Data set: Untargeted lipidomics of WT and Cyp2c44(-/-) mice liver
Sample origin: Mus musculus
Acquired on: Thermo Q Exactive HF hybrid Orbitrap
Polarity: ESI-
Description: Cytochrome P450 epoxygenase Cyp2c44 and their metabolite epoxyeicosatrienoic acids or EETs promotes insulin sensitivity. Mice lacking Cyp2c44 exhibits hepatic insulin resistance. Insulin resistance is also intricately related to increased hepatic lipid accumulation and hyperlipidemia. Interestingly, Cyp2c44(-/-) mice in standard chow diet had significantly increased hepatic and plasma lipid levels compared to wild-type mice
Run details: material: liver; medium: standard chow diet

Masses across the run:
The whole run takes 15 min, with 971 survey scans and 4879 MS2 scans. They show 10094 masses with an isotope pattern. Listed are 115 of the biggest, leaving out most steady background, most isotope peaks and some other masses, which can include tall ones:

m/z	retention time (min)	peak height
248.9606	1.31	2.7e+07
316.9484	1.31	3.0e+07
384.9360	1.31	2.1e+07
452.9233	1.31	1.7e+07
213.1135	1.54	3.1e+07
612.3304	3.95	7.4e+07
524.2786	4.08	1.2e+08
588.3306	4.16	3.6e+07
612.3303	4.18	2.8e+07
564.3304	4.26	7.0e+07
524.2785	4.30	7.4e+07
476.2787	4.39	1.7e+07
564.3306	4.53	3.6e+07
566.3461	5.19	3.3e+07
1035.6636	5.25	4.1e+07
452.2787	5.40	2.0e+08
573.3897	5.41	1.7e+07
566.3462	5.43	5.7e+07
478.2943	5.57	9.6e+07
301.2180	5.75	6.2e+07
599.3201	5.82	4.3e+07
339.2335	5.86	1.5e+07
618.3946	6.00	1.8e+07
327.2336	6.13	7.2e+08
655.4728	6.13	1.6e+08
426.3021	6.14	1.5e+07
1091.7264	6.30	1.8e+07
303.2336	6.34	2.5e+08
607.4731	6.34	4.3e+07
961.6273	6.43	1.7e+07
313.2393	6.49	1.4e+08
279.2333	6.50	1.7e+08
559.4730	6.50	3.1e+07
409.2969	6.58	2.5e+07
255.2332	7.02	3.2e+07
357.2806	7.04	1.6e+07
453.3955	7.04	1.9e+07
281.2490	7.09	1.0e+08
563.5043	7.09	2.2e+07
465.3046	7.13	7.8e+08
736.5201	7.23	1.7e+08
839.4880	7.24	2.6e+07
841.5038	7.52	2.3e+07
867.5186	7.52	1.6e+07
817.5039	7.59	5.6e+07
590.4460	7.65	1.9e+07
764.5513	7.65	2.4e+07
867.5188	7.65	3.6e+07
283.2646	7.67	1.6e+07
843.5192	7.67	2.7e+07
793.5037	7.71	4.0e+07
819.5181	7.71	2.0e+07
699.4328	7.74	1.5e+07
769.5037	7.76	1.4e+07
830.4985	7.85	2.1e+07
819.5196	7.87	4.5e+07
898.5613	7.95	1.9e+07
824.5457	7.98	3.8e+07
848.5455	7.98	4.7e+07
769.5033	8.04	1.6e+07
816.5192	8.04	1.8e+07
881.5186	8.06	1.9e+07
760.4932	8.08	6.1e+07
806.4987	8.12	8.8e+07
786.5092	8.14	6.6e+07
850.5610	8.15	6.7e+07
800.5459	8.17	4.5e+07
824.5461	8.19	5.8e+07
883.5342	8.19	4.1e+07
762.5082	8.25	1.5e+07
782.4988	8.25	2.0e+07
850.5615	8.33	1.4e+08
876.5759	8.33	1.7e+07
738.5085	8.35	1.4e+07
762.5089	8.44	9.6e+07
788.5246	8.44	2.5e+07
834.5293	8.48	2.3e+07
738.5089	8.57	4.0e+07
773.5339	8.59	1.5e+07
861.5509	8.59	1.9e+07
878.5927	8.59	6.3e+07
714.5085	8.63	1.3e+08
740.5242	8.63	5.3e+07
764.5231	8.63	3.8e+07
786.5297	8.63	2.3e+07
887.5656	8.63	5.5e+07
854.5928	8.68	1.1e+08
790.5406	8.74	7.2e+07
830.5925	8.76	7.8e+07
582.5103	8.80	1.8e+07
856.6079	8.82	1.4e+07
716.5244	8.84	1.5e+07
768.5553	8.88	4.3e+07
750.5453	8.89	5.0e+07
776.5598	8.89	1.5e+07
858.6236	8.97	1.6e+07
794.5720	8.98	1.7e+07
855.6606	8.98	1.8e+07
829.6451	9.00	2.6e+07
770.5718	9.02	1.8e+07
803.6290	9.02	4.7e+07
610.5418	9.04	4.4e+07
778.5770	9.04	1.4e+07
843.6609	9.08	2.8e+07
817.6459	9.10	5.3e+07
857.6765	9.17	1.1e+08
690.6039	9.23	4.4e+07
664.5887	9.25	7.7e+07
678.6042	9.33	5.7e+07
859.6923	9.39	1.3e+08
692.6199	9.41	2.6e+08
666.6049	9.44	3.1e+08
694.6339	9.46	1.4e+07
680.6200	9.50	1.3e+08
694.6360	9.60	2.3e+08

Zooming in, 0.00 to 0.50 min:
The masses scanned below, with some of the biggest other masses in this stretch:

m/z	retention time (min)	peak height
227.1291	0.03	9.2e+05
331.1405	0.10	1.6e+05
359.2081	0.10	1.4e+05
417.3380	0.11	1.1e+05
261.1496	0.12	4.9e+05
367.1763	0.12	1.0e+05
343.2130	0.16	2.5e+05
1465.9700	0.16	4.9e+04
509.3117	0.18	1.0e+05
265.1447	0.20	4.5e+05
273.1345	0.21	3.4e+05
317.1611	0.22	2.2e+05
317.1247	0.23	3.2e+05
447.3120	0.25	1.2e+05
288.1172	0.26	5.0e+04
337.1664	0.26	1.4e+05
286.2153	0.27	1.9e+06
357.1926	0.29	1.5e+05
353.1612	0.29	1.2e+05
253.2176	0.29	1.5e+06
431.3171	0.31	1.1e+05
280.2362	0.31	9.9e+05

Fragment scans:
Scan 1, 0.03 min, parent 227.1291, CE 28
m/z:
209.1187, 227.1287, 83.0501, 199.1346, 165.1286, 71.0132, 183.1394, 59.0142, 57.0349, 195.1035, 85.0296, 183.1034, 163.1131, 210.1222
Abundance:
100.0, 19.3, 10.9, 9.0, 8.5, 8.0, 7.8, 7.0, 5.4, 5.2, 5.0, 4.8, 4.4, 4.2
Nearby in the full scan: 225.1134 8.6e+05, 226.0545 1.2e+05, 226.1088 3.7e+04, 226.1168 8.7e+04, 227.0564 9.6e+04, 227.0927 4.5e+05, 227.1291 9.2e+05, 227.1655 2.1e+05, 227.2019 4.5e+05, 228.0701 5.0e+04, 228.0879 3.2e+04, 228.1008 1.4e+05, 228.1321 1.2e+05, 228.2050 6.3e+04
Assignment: C12H19O4-; most likely C12H20O4 as [M-H]-. No structure assigned. The spectrum may be mixed.
Peaks: 57.0349: C3H5O-; 59.0142: C2H3O2-; 71.0132: C3H3O2-; 83.0501: C5H7O-; 85.0296: C4H5O2-; 163.1131: C11H15O-; 165.1286: C11H17O-; 183.1034: C10H15O3-; 183.1394: C11H19O2-; 195.1035: C11H15O3-; 199.1346: C11H19O3-; 209.1187: C12H17O3-; 227.1287: precursor

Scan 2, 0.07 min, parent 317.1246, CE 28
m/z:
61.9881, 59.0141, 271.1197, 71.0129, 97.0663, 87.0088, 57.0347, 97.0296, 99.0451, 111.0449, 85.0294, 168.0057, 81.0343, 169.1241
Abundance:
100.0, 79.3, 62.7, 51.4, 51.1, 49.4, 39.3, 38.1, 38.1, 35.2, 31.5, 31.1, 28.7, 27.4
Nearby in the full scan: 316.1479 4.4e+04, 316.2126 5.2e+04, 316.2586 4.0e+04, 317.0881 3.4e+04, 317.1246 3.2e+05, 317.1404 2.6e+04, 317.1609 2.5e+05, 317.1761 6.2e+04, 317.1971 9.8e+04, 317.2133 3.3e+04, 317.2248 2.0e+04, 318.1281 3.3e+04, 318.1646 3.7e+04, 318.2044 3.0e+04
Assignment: Best ion formula, uncertain: C14H21O8-. The spectrum may be mixed.
Peaks: 57.0347: C3H5O-; 59.0141: C2H3O2-; 81.0343: C5H5O-; 85.0294: C4H5O2-; 87.0088: C3H3O3-; 97.0296: C5H5O2-; 97.0663: C6H9O-; 99.0451: C5H7O2-; 111.0449: C6H7O2-; 168.0057: C7H4O5-•; 169.1241: C10H17O2-; 271.1197: C13H19O6-

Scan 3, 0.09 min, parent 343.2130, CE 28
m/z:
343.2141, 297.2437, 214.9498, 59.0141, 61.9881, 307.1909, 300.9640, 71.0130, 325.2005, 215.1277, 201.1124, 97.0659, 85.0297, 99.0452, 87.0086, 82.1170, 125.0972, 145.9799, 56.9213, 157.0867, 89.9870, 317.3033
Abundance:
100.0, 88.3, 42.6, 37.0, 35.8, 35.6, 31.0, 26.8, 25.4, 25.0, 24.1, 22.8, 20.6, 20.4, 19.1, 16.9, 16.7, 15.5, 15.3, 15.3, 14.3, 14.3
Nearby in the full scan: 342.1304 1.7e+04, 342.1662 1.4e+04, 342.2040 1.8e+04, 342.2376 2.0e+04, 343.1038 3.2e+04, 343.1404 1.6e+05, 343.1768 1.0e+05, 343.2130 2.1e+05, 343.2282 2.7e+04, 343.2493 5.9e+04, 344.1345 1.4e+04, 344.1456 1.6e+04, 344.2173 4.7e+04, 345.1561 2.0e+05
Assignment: Best ion formula, uncertain: C18H31O6-. The spectrum may be mixed.

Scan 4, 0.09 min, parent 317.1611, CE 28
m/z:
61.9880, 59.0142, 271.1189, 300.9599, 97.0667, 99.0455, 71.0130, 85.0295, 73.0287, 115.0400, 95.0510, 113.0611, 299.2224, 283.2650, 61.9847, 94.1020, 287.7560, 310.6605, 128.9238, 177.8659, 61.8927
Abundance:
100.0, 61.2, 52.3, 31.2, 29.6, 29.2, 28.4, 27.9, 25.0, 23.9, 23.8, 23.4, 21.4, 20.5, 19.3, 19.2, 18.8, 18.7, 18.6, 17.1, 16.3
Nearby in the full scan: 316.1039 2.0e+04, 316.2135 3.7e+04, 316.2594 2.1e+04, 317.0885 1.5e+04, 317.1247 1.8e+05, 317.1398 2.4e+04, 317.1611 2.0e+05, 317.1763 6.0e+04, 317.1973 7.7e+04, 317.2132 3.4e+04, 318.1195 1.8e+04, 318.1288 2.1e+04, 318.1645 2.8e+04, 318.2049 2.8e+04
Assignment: Best ion formula, uncertain: C15H25O7-. The spectrum may be mixed.
Peaks: 59.0142: C2H3O2-; 71.0130: C3H3O2-; 73.0287: C3H5O2-; 85.0295: C4H5O2-; 95.0510: C6H7O-; 97.0667: C6H9O-; 99.0455: C5H7O2-; 113.0611: C6H9O2-; 115.0400: C5H7O3-; 271.1189: C13H19O6-

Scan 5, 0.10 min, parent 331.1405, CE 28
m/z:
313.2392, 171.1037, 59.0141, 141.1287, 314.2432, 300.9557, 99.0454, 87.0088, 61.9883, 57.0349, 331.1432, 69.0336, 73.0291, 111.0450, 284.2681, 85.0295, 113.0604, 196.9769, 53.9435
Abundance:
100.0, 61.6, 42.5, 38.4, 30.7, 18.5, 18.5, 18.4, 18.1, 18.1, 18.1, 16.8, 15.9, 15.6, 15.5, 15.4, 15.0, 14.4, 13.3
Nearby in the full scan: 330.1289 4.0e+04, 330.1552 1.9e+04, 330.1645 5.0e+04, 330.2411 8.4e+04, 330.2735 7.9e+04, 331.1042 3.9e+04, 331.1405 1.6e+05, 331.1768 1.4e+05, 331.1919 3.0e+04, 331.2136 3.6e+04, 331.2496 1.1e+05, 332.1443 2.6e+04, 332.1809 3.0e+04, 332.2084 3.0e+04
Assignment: Small ions: 141.1287 C9H17O-, 111.0450 C6H7O2-, 99.0454 C5H7O2-, 87.0088 C3H3O3-, 85.0295 C4H5O2-, 73.0291 C3H5O2-, 59.0141 C2H3O2-, 57.0349 C3H5O-. No formula scored well. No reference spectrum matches. The spectrum may be mixed.

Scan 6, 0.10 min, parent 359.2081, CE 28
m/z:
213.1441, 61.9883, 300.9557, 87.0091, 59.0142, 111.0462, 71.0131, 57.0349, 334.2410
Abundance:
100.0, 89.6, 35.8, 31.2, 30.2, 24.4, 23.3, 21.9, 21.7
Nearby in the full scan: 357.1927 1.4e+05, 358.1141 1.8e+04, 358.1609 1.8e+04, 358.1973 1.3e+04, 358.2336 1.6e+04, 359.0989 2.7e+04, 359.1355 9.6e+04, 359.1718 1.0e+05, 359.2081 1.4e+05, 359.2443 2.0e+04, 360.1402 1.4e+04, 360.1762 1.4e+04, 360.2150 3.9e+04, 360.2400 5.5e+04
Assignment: Best ion formula, uncertain: C18H31O7-. The call may need more than this one scan. Much of the strong signal is not assigned to this ion. The spectrum may be mixed.

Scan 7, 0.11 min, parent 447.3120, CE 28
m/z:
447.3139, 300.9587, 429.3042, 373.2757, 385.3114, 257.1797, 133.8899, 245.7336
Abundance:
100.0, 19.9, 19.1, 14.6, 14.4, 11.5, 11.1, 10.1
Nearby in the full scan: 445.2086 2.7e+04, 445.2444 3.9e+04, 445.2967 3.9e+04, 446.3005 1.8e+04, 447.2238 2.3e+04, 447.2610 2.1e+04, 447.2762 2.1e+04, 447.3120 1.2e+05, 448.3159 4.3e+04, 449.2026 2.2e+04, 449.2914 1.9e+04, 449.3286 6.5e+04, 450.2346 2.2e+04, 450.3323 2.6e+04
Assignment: Best ion formula, uncertain: C27H43O5-.

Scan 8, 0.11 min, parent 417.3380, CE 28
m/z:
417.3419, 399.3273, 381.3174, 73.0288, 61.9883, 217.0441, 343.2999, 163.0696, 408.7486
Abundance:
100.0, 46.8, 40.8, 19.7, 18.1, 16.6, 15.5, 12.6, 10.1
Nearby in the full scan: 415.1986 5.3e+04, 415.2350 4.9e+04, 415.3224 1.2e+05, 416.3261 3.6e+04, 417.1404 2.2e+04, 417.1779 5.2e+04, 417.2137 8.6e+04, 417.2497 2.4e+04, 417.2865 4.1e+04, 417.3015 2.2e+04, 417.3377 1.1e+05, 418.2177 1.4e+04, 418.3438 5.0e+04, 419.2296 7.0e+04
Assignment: Mass differences fit H2O to 399.3273, 2 H2O to 381.3174. No formula scored well. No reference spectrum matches. The spectrum may be mixed.

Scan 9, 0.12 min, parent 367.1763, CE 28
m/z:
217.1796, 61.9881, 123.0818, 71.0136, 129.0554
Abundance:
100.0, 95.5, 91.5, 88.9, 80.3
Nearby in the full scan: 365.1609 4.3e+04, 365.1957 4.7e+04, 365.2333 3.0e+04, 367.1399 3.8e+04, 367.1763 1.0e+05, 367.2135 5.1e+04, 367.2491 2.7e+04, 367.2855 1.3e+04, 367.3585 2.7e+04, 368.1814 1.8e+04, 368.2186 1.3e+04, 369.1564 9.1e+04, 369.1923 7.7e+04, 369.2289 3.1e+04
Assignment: Best ion formula, uncertain: C19H27O7-. Another ion of the same compound would help confirm this. The spectrum may be mixed.
Peaks: 71.0136: C3H3O2-; 123.0818: C8H11O-; 129.0554: C6H9O3-

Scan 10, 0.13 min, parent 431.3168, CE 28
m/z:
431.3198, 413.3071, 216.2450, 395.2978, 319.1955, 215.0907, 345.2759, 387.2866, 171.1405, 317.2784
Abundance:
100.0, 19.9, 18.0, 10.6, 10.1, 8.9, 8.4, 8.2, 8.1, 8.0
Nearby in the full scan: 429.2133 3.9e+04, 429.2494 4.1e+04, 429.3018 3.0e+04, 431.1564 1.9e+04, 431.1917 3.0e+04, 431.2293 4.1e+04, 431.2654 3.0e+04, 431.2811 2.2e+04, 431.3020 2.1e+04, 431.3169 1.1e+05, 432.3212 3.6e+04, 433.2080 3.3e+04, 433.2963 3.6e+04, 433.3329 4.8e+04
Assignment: Best ion formula, uncertain: C27H43O4-. The spectrum may be mixed.

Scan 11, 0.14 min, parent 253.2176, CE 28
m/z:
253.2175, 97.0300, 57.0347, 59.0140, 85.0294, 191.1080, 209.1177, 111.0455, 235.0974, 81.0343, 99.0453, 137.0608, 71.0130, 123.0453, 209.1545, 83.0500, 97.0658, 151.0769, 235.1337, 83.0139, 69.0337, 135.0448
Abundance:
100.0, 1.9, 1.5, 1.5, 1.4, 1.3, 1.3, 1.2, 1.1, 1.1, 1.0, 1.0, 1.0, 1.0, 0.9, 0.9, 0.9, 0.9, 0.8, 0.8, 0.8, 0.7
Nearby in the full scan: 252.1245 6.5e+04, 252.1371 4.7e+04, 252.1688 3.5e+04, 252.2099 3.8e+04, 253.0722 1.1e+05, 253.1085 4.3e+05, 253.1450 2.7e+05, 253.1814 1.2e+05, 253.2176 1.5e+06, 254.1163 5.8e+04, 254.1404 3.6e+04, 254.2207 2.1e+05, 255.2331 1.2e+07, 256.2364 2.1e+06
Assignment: C16H29O2-; most likely C16H30O2 as [M-H]-. No structure assigned.
Peaks: 57.0347: C3H5O-; 59.0140: C2H3O2-; 69.0337: C4H5O-; 71.0130: C3H3O2-; 81.0343: C5H5O-; 83.0139: C4H3O2-; 83.0500: C5H7O-; 85.0294: C4H5O2-; 97.0300: C5H5O2-; 97.0658: C6H9O-; 99.0453: C5H7O2-; 111.0455: C6H7O2-; 209.1545: C13H21O2-; 253.2175: precursor

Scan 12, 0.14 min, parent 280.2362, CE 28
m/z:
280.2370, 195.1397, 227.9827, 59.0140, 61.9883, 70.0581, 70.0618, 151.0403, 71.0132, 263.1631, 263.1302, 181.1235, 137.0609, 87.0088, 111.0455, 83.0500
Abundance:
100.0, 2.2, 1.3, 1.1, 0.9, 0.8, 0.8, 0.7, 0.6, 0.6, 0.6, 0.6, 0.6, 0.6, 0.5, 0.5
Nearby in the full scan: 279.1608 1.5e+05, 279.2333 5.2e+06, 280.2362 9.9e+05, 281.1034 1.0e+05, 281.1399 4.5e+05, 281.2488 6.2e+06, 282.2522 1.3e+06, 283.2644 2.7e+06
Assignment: Small ions: 59.0140 C2H3O2-. No formula scored well. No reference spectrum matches.

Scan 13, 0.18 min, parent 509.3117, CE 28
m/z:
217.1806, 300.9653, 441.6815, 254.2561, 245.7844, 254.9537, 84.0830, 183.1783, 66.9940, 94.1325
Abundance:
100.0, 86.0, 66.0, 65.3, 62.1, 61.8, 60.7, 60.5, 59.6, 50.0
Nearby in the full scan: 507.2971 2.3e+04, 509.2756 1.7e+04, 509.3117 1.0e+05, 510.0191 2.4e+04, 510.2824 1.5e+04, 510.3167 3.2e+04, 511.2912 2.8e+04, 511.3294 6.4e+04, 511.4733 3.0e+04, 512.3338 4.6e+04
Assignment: Composition C28H45O8-; not identified further. A better scan would help confirm this. Much of the strong signal is not assigned to this ion.

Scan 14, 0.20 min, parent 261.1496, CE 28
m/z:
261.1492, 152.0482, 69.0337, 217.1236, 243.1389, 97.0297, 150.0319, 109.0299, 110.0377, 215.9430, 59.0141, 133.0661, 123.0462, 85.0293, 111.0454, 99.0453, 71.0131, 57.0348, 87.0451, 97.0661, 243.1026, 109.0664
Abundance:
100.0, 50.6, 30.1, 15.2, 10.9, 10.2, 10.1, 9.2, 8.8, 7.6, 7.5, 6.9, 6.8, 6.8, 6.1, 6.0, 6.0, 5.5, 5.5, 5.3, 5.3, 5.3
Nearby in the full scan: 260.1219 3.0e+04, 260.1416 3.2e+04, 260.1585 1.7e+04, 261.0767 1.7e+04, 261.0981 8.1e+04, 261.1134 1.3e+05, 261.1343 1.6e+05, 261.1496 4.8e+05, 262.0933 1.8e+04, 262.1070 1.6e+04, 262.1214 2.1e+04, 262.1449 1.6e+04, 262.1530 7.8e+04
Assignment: Best ion formula, uncertain: C16H21O3-. Another ion of the same compound would help confirm this.
Peaks: 57.0348: C3H5O-; 59.0141: C2H3O2-; 69.0337: C4H5O-; 71.0131: C3H3O2-; 85.0293: C4H5O2-; 87.0451: C4H7O2-; 97.0297: C5H5O2-; 97.0661: C6H9O-; 99.0453: C5H7O2-; 109.0299: C6H5O2-; 109.0664: C7H9O-; 110.0377: C6H6O2-•; 111.0454: C6H7O2-; 123.0462: C7H7O2-; 133.0661: C9H9O-; 150.0319: C8H6O3-•; 152.0482: C8H8O3-•; 217.1236: C14H17O2-; 243.1389: C16H19O2-; 261.1492: precursor

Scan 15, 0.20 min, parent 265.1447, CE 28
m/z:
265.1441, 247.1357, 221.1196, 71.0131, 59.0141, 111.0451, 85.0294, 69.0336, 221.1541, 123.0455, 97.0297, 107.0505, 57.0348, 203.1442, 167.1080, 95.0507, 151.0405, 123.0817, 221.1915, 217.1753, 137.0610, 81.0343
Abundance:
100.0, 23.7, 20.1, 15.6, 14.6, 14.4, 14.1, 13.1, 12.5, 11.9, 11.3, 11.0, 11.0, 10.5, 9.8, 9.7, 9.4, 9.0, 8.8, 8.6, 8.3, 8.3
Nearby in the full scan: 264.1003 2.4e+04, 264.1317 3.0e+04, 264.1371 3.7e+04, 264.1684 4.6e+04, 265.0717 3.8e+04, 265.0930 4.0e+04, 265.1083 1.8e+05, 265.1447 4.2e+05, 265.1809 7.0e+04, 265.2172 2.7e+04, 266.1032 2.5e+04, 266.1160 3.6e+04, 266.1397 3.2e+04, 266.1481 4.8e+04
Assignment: Composition C15H21O4-; not identified further.
Peaks: 57.0348: C3H5O-; 59.0141: C2H3O2-; 71.0131: C3H3O2-; 81.0343: C5H5O-; 85.0294: C4H5O2-; 95.0507: C6H7O-; 97.0297: C5H5O2-; 107.0505: C7H7O-; 111.0451: C6H7O2-; 123.0455: C7H7O2-; 123.0817: C8H11O-; 137.0610: C8H9O2-; 151.0405: C8H7O3-; 167.1080: C10H15O2-; 203.1442: C14H19O-; 221.1196: C13H17O3-; 221.1541: C14H21O2-; 265.1441: precursor

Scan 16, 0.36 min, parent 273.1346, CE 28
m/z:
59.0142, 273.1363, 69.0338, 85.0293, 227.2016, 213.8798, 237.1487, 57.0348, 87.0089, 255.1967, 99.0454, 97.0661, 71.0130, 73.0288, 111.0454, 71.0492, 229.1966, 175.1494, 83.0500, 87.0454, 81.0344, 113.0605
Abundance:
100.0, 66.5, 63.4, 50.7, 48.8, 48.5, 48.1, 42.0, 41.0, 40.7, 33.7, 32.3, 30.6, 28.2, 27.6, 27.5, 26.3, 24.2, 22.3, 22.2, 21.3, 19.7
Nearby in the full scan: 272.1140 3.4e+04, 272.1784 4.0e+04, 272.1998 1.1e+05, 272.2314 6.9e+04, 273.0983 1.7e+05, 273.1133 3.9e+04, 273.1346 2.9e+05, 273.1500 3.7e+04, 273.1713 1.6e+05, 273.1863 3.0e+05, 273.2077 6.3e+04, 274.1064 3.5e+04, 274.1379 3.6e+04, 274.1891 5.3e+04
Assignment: Best ion formula, uncertain: C13H21O6-. The spectrum may be mixed.
Peaks: 57.0348: C3H5O-; 59.0142: C2H3O2-; 69.0338: C4H5O-; 71.0130: C3H3O2-; 73.0288: C3H5O2-; 81.0344: C5H5O-; 83.0500: C5H7O-; 85.0293: C4H5O2-; 87.0089: C3H3O3-; 87.0454: C4H7O2-; 97.0661: C6H9O-; 99.0454: C5H7O2-; 111.0454: C6H7O2-; 113.0605: C6H9O2-; 273.1363: precursor

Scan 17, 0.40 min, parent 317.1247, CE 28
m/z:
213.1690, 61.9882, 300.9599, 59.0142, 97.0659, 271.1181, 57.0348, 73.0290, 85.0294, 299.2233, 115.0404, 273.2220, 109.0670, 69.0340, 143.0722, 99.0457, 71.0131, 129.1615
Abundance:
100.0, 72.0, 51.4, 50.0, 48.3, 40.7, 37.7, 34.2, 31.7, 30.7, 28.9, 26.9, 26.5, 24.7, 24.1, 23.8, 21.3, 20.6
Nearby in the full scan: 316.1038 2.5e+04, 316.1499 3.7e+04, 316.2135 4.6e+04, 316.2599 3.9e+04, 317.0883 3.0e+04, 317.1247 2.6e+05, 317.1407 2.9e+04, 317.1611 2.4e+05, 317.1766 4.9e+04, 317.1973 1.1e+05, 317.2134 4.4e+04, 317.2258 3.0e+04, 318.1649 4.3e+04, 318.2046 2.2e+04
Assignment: Best ion formula, uncertain: C14H21O8-. The spectrum may be mixed.
Peaks: 57.0348: C3H5O-; 59.0142: C2H3O2-; 69.0340: C4H5O-; 71.0131: C3H3O2-; 73.0290: C3H5O2-; 85.0294: C4H5O2-; 97.0659: C6H9O-; 99.0457: C5H7O2-; 109.0670: C7H9O-; 115.0404: C5H7O3-; 143.0722: C7H11O3-; 271.1181: C13H19O6-

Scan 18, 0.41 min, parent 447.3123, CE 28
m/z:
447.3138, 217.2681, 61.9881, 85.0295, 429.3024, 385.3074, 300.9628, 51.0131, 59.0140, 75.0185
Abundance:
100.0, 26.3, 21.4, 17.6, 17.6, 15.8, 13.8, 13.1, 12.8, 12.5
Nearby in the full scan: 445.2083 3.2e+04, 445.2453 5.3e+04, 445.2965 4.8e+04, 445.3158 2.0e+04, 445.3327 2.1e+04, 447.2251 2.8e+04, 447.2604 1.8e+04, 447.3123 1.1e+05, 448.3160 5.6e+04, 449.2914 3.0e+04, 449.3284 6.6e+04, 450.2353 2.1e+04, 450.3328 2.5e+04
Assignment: Best ion formula, uncertain: C27H43O5-.

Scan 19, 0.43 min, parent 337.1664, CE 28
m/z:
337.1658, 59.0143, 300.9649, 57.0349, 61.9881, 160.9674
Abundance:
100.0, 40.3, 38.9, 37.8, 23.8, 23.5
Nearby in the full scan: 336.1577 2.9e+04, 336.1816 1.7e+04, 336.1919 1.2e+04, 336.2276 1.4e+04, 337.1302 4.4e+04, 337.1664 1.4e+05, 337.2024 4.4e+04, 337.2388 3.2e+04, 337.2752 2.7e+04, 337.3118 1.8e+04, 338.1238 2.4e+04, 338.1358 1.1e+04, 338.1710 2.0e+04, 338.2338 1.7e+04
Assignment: Best ion formula, uncertain: C18H25O6-. The spectrum may be mixed.

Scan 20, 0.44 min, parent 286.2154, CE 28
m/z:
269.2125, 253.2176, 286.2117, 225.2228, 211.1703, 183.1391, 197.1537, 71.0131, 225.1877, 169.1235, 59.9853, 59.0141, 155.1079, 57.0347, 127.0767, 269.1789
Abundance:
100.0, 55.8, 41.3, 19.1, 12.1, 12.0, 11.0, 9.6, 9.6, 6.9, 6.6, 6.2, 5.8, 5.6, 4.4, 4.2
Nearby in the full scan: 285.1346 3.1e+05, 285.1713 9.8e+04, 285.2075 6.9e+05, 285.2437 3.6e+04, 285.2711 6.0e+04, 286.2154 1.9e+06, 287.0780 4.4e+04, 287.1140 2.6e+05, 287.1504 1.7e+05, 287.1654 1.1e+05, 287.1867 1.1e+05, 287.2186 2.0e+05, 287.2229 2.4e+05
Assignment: Reads as magnesium adduct ion (MgC18H30O-).

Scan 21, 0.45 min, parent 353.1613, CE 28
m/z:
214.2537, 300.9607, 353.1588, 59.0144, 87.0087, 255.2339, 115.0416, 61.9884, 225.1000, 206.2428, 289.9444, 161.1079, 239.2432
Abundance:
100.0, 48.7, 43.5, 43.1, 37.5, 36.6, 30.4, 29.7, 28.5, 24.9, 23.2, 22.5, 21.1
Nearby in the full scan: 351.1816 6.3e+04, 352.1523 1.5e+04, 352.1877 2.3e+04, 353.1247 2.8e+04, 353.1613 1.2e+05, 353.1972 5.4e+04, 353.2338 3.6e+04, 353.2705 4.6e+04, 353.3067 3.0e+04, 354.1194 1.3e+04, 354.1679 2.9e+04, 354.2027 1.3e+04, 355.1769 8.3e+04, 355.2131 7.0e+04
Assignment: Best ion formula, uncertain: C18H25O7-. A better scan would help confirm this. The spectrum may be mixed.

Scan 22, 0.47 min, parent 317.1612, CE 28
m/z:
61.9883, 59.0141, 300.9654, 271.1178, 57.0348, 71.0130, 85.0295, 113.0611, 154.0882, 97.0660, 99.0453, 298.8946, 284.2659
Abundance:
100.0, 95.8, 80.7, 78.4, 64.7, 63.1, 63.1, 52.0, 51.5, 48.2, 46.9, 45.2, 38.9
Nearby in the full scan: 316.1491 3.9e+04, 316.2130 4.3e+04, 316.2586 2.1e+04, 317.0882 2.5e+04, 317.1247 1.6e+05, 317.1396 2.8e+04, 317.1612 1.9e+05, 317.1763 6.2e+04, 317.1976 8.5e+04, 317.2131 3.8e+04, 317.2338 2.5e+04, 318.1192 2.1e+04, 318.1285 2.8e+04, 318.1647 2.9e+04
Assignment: Best ion formula, uncertain: C15H25O7-. A better scan would help confirm this. The spectrum may be mixed.
Peaks: 57.0348: C3H5O-; 59.0141: C2H3O2-; 71.0130: C3H3O2-; 85.0295: C4H5O2-; 97.0660: C6H9O-; 99.0453: C5H7O2-; 113.0611: C6H9O2-

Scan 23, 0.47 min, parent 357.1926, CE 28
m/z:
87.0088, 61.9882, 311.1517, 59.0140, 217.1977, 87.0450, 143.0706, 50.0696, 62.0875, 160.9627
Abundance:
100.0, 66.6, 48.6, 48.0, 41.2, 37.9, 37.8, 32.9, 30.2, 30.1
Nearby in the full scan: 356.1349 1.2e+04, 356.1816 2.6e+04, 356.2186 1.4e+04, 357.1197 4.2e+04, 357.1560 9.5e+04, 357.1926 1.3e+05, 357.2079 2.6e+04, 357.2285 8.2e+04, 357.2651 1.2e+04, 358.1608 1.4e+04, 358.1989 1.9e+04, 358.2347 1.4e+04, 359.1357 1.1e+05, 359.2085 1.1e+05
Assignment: Best ion formula, uncertain: C18H29O7-. The spectrum may be mixed.

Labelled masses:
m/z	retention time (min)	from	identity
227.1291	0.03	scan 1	probably C12H20O4 [M-H]- (the spectrum may be mixed)
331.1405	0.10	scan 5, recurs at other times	unassigned (perhaps background, or a peak's tail)
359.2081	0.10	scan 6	tentatively C18H31O7- (the spectrum may be mixed)
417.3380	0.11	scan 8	unassigned
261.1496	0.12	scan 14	tentatively C16H21O3-
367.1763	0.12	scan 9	tentatively C19H27O7- (the spectrum may be mixed)
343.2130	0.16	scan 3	tentatively C18H31O6- (the spectrum may be mixed)
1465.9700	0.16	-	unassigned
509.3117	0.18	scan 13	probably C28H45O8- (the spectrum may be mixed)
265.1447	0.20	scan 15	C15H21O4-
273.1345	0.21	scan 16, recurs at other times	tentatively C13H21O6- (the spectrum may be mixed) (perhaps background, or a peak's tail)
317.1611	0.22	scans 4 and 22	tentatively C15H25O7- (the spectrum may be mixed)
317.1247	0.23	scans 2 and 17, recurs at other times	tentatively C14H21O8- (the spectrum may be mixed) (perhaps background, or a peak's tail)
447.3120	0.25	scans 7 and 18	tentatively C27H43O5-
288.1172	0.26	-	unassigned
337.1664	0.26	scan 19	tentatively C18H25O6- (the spectrum may be mixed)
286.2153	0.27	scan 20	probably a magnesium adduct ion
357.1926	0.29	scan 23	tentatively C18H29O7- (the spectrum may be mixed)
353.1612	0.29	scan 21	tentatively C18H25O7- (the spectrum may be mixed)
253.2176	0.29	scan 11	probably C16H30O2 [M-H]-
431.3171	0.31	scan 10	tentatively C27H43O4- (the spectrum may be mixed)
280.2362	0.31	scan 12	unassigned